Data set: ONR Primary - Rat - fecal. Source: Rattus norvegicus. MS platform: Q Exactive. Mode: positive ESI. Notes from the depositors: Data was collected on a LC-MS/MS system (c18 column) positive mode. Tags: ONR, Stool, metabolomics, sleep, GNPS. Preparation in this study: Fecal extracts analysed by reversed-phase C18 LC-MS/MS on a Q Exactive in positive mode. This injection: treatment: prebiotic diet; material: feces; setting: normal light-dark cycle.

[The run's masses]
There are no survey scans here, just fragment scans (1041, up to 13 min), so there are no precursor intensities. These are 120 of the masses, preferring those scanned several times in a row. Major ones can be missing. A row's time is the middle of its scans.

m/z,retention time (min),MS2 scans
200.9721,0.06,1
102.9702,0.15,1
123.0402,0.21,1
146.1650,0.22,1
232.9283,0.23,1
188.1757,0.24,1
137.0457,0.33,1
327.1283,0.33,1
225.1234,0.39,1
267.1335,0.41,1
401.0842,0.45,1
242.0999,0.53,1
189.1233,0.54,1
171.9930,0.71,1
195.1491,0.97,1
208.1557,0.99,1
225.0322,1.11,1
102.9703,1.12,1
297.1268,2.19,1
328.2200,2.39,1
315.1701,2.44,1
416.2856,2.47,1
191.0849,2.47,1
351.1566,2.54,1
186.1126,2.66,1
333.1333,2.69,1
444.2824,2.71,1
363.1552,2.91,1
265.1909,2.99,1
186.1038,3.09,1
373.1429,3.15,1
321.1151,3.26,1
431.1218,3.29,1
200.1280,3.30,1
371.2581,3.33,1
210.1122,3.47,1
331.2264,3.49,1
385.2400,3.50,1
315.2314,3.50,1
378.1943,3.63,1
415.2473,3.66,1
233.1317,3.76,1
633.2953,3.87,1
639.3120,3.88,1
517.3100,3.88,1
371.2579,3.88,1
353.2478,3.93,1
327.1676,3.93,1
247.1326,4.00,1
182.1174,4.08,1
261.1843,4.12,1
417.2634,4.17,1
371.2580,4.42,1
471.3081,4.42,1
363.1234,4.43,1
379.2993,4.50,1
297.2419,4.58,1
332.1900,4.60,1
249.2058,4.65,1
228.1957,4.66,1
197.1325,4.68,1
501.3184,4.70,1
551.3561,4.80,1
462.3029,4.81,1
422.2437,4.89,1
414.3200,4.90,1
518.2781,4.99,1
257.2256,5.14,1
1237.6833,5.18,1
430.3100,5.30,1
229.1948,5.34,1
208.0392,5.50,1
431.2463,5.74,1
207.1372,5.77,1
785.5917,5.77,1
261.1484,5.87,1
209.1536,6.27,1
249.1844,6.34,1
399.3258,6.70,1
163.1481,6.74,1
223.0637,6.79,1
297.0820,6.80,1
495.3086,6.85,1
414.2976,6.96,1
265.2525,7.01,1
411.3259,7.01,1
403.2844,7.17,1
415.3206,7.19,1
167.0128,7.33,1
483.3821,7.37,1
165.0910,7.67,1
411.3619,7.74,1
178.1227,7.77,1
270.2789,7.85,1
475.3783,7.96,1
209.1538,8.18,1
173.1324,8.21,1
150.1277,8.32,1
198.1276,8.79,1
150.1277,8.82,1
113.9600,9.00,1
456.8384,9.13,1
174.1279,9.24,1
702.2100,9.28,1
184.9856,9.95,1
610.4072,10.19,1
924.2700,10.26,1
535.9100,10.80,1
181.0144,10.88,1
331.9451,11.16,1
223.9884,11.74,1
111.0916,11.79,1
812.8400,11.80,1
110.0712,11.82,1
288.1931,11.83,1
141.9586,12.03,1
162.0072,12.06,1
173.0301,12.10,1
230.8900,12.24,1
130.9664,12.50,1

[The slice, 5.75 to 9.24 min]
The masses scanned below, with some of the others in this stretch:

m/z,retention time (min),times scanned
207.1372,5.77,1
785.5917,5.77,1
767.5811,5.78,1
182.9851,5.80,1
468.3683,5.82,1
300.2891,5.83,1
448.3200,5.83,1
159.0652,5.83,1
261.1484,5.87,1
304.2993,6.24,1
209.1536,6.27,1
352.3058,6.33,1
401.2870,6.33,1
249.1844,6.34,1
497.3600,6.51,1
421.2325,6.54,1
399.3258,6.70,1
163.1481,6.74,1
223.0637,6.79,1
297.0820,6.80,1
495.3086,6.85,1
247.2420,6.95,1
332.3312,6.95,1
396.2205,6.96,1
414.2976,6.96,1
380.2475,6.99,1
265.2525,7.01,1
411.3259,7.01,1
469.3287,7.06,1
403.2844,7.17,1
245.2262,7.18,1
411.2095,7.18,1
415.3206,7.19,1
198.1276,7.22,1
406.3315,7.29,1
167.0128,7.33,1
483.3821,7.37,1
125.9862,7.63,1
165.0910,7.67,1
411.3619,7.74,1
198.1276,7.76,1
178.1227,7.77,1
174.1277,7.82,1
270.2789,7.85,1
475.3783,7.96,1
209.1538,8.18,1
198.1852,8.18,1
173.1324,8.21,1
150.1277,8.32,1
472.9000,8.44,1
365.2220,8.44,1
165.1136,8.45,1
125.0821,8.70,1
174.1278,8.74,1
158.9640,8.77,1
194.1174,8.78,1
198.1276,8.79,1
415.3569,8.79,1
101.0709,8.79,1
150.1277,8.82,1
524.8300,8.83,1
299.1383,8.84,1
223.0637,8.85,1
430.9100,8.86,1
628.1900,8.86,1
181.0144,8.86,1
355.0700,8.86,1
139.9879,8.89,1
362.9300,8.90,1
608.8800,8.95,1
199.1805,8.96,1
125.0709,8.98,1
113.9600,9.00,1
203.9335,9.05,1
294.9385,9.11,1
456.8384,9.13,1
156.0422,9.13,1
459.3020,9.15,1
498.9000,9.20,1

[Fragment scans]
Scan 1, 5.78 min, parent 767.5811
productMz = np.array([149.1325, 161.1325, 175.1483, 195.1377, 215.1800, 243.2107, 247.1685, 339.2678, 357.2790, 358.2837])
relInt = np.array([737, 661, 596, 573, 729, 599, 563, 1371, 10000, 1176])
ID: [M+H]+ of C48H78O7; a weak lead is CC(CCC(=O)OC1CCC2(C)C(CCC3C2CC(O)C2(C)C(C(C)CCC(=O)O)CCC32)C1)C1CCC2C3CCC4CC(O)CCC4(C)C3CC(O)C12C or something close to it. Likely class: Steroids and steroid derivatives.
Peaks:
- 149.1325 C11H17+
- 161.1325 C12H17+
- 175.1483 C13H19+
- 195.1377 C12H19O2+
- 215.1800 C16H23+
- 243.2107 C18H27+
- 247.1685 C16H23O2+
- 339.2678 C24H35O+
- 357.2790 C24H37O2+

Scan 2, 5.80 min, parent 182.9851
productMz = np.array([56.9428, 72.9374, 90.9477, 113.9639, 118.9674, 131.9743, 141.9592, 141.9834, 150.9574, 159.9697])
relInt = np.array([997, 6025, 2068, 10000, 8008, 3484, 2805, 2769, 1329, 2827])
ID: Likely inorganic or metal-containing ion.

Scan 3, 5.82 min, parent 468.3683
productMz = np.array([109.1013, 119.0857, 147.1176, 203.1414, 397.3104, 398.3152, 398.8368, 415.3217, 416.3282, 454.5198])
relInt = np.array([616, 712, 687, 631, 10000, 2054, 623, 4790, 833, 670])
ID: [M+NH4]+ of C27H46O5; probably trihydroxycholestanoic acid, CC(CCCC(C)C1CCC2C3C(O)CC4CC(O)CCC4(C)C3CC(O)C12C)C(=O)O or a near isomer. Likely class: Steroids and steroid derivatives.
Peaks:
- 109.1013 C8H13+
- 119.0857 C9H11+
- 147.1176 C11H15+
- 397.3104 C27H41O2+
- 415.3217 C27H43O3+ (loss of 2 H2O + NH3)
Chance of each structure for C27H46O5 [M+NH4]+:
- trihydroxycholestanoic acid, CC(CCCC(C)C1CCC2C3C(O)CC4CC(O)CCC4(C)C3CC(O)C12C)C(=O)O (0.43)
- CCC1C(O)C2C(CC(O)C3(C)C(C(C)CC(C)C(=O)O)CCC23)C2(C)CCC(O)CC12 (0.09)
- 3alpha,7alpha,24-trihydroxy-5beta-cholestan-26-oic acid, CC(CCC(O)C(C)C(=O)O)C1CCC2C3C(O)CC4CC(O)CCC4(C)C3CCC12C (0.06)
- 1beta,3alpha,7alpha-trihydroxy-5beta-cholestan-26-oic acid, CC(CCCC(C)C1CCC2C3C(O)CC4CC(O)CC(O)C4(C)C3CCC12C)C(=O)O (0.05)
- CCCC1C(O)C2C(CC(O)C3(C)C(C(C)CCC(=O)O)CCC23)C2(C)CCC(O)CC12 (0.05)
- other (0.32)

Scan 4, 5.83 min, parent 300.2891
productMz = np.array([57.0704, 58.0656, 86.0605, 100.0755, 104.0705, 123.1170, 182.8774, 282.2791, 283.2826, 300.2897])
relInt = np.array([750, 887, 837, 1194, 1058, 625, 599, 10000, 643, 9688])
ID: A weak lead: SPB 18:1;O2, C18H37NO2, [M+H]+.
Peaks:
- 57.0704 C4H9+
- 58.0656 C3H8N+
- 86.0605 C4H8NO+
- 100.0755 C5H10NO+
- 104.0705 C4H10NO2+
- 123.1170 C9H15+
- 282.2791 C18H36NO+ (loss of H2O)
- 300.2897 C18H38NO2+ (precursor)

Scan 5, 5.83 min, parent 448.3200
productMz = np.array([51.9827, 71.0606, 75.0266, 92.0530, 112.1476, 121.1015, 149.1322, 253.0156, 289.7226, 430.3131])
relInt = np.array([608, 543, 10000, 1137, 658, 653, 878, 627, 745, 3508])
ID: By mass alone: 149.1322 C11H17+, 121.1015 C9H13+, 71.0606 C3H7N2+. No formula scored well. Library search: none.

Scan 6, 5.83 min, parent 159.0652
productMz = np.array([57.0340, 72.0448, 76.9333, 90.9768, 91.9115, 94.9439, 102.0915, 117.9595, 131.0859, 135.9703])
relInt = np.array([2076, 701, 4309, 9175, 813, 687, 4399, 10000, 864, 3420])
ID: Likely inorganic or metal-containing ion.

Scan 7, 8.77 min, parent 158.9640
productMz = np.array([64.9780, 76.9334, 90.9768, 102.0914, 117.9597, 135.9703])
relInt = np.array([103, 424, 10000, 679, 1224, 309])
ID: Likely salt cluster ion.

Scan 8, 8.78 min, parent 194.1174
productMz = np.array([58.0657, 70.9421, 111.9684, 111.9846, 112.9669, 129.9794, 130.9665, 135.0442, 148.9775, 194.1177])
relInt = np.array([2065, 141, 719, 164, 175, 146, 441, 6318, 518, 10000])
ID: [M]+ of C11H16NO2; a weak lead is (4-carboxyphenyl)methyl-trimethylazanium, C[N+](C)(C)Cc1ccc(C(=O)O)cc1 or something close to it.
Peaks:
- 58.0657 C3H8N+
- 135.0442 C8H7O2+ (loss of C3H9N)
- 194.1177 C11H16NO2+ (precursor)
Chance of each structure for C11H16NO2 [M]+:
- (4-carboxyphenyl)methyl-trimethylazanium, C[N+](C)(C)Cc1ccc(C(=O)O)cc1 (0.35)
- (3-carboxyphenyl)methyl-trimethylazanium, C[N+](C)(C)Cc1cccc(C(=O)O)c1 (0.06)
- other (0.59)

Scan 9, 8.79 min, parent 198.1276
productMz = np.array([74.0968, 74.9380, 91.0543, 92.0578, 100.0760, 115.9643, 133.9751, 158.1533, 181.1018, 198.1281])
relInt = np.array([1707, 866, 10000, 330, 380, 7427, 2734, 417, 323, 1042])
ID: Composition C14H16N+; not identified further.

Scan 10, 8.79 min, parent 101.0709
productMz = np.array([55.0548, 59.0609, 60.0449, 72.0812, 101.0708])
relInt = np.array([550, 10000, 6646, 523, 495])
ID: Best ion formula, uncertain: C4H9N2O+.
Peaks:
- 59.0609 C2H7N2+ (loss of C2H2O)
- 60.0449 C2H6NO+ (loss of C2H3N)
- 101.0708 C4H9N2O+ (precursor)

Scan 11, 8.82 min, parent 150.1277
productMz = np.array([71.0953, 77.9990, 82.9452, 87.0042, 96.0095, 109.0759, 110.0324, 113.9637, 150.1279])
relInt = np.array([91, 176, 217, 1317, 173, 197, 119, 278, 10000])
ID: Best ion formula, uncertain: C10H16N+.

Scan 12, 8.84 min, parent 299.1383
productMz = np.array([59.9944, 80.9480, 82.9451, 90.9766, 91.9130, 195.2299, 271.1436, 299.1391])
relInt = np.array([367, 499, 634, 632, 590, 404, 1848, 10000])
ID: Best ion formula, uncertain: C17H19N2O3+. This scan alone may not settle the call.

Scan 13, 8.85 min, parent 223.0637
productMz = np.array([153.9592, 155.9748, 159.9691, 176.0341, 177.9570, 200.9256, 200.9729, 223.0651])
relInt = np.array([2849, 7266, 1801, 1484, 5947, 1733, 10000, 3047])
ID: Likely inorganic or metal-containing ion.

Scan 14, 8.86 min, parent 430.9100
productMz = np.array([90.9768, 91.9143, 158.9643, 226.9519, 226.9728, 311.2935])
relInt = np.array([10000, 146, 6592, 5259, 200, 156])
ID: Likely salt cluster ion.

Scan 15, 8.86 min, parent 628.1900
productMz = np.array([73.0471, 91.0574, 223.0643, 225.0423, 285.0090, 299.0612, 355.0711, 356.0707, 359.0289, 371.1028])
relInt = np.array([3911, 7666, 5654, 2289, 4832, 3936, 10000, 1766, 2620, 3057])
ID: Likely siloxane background ion.

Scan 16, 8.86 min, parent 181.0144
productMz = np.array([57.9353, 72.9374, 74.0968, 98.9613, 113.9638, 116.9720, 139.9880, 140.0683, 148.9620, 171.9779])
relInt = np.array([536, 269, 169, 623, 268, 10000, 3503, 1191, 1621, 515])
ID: Likely inorganic or metal-containing ion.

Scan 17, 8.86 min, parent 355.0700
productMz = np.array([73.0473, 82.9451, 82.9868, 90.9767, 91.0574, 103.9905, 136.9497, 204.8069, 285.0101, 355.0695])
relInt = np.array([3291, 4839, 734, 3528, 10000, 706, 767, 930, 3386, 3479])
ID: Likely siloxane background ion.

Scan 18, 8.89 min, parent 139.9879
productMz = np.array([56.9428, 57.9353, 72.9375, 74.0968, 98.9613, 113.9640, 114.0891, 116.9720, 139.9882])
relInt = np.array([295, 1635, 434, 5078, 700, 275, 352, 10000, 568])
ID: Likely inorganic or metal-containing ion.

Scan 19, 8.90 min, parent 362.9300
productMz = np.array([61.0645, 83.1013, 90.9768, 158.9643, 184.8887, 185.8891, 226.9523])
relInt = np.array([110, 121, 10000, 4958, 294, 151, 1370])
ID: Likely salt cluster ion.

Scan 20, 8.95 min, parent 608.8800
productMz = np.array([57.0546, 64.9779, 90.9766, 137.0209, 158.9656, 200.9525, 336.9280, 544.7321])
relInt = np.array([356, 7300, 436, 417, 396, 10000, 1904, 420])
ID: Likely inorganic or metal-containing ion.

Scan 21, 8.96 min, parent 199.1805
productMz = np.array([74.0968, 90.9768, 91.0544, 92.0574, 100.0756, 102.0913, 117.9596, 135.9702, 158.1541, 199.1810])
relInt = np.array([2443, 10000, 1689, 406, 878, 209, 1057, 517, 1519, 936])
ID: Best ion formula, uncertain: C11H23N2O+. Much of the strong signal is not assigned to this ion.

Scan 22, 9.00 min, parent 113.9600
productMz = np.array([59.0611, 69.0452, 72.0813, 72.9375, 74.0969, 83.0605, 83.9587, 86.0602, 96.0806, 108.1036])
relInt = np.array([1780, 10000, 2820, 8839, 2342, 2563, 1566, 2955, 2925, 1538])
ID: Likely inorganic or metal-containing ion. This scan alone may not settle the call.

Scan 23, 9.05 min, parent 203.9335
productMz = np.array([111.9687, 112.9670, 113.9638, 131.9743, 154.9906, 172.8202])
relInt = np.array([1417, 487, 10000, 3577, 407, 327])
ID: Likely inorganic or metal-containing ion.

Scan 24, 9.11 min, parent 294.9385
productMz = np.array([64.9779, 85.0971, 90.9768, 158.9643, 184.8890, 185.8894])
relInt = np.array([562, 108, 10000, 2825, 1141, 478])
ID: Likely salt cluster ion.

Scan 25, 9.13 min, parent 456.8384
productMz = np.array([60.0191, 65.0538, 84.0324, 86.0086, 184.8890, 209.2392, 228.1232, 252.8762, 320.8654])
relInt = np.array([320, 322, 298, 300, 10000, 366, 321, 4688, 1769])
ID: Likely inorganic or metal-containing ion.

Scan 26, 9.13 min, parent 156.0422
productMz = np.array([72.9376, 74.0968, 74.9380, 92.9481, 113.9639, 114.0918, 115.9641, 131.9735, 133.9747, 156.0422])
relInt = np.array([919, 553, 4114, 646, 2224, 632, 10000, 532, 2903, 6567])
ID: Likely inorganic or metal-containing ion.

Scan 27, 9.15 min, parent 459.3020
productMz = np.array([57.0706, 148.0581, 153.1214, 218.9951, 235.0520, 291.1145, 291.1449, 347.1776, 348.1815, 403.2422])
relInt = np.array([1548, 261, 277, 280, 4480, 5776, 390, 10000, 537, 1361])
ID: C28H44O3P+; most likely C28H43O3P as [M+H]+. No structure assigned. Likely class: Benzene and substituted derivatives.
Peaks:
- 57.0706 C4H9+
- 235.0520 C12H12O3P+
- 291.1145 C16H20O3P+
- 347.1776 C20H28O3P+
Chance of each structure for C28H43O3P [M+H]+:
- bis(2,4-ditert-butylphenyl) hydrogen phosphite, CC(C)(C)c1ccc(OP(O)Oc2ccc(C(C)(C)C)cc2C(C)(C)C)c(C(C)(C)C)c1 (0.49)
- bis(3,5-ditert-butylphenyl) hydrogen phosphite, CC(C)(C)c1cc(OP(O)Oc2cc(C(C)(C)C)cc(C(C)(C)C)c2)cc(C(C)(C)C)c1 (0.03)
- bis(3,4-ditert-butylphenyl) hydrogen phosphite, CC(C)(C)c1ccc(OP(O)Oc2ccc(C(C)(C)C)c(C(C)(C)C)c2)cc1C(C)(C)C (0.03)
- other (0.45)

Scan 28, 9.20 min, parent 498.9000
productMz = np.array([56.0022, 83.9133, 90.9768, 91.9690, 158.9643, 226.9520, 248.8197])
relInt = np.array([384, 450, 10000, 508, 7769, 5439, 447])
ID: Likely salt cluster ion.

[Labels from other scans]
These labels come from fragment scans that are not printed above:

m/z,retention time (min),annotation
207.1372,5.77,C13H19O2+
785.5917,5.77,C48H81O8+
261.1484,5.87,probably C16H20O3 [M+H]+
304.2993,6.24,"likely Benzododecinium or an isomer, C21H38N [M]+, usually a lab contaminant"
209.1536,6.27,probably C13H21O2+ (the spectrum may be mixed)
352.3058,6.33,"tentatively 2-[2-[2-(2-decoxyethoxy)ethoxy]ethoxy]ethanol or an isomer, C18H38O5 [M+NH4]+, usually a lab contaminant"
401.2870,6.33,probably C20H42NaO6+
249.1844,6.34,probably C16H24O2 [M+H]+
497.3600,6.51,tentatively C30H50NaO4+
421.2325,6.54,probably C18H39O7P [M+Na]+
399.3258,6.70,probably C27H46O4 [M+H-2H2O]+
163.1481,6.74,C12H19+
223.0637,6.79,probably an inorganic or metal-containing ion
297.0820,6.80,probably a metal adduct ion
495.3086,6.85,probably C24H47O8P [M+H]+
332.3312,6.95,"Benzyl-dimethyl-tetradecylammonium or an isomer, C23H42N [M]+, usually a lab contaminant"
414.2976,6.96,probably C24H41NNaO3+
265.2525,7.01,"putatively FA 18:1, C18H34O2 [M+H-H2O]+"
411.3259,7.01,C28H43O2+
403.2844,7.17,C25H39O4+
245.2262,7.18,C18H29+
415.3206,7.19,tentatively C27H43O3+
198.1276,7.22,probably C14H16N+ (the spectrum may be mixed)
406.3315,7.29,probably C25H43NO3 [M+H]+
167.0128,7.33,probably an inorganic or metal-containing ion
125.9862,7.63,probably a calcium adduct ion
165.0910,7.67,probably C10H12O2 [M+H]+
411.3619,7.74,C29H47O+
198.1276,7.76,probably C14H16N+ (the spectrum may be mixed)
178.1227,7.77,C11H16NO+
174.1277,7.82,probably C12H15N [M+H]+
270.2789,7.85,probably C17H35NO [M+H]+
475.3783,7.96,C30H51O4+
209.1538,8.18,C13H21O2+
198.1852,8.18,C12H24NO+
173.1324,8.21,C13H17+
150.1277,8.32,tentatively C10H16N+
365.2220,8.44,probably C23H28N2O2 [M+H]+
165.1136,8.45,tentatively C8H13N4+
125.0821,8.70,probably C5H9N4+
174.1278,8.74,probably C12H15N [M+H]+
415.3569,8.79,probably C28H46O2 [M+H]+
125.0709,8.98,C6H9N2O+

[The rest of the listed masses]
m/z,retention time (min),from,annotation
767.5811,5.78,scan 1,"tentatively CC(CCC(=O)OC1CCC2(C)C(CCC3C2CC(O)C2(C)C(C(C)CCC(=O)O)CCC32)C1)C1CCC2C3CCC4CC(O)CCC4(C)C3CC(O)C12C or an isomer, C48H78O7 [M+H]+"
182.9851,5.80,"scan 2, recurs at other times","probably an inorganic or metal-containing ion (perhaps background, or a peak's tail)"
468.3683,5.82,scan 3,"likely trihydroxycholestanoic acid or an isomer, C27H46O5 [M+NH4]+"
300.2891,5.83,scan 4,"tentatively SPB 18:1;O2, C18H37NO2 [M+H]+"
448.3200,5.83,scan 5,unlabelled
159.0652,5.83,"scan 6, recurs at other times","probably an inorganic or metal-containing ion (perhaps background, or a peak's tail)"
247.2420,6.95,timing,probably [M+H-2H2O]+ of the molecule that gives 265.2525 (putatively FA 18:1)
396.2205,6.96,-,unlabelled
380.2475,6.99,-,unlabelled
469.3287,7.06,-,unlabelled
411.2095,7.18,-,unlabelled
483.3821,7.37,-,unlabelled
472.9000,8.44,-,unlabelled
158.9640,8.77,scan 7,probably a salt cluster ion
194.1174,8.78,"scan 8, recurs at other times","tentatively (4-carboxyphenyl)methyl-trimethylazanium or an isomer, C11H16NO2 [M]+, usually a lab contaminant (perhaps background, or a peak's tail)"
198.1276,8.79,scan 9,probably C14H16N+
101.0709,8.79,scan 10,tentatively C4H9N2O+
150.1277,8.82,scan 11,tentatively C10H16N+
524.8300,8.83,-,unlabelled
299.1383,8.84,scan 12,tentatively C17H19N2O3+
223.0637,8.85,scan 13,probably an inorganic or metal-containing ion
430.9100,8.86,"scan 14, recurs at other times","probably a salt cluster ion (perhaps background, or a peak's tail)"
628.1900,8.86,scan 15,probably a siloxane background ion
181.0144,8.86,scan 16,probably an inorganic or metal-containing ion
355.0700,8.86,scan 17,probably a siloxane background ion
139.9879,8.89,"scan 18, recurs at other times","probably an inorganic or metal-containing ion (perhaps background, or a peak's tail)"
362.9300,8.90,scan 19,probably a salt cluster ion
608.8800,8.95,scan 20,probably an inorganic or metal-containing ion
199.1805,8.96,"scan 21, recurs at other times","tentatively C11H23N2O+ (the spectrum may be mixed) (perhaps background, or a peak's tail)"
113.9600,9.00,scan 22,probably an inorganic or metal-containing ion
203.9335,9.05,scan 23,probably an inorganic or metal-containing ion
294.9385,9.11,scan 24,probably a salt cluster ion
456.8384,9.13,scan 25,probably an inorganic or metal-containing ion
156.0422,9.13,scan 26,probably an inorganic or metal-containing ion
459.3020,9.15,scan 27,probably C28H43O3P [M+H]+
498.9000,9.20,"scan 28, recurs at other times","probably a salt cluster ion (perhaps background, or a peak's tail)"

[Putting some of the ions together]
- At 7.01 min, 2 masses probably come from one molecule, putatively FA 18:1 (C18H34O2): 265.2525 [M+H-H2O]+ and 247.2420 [M+H-2H2O]+.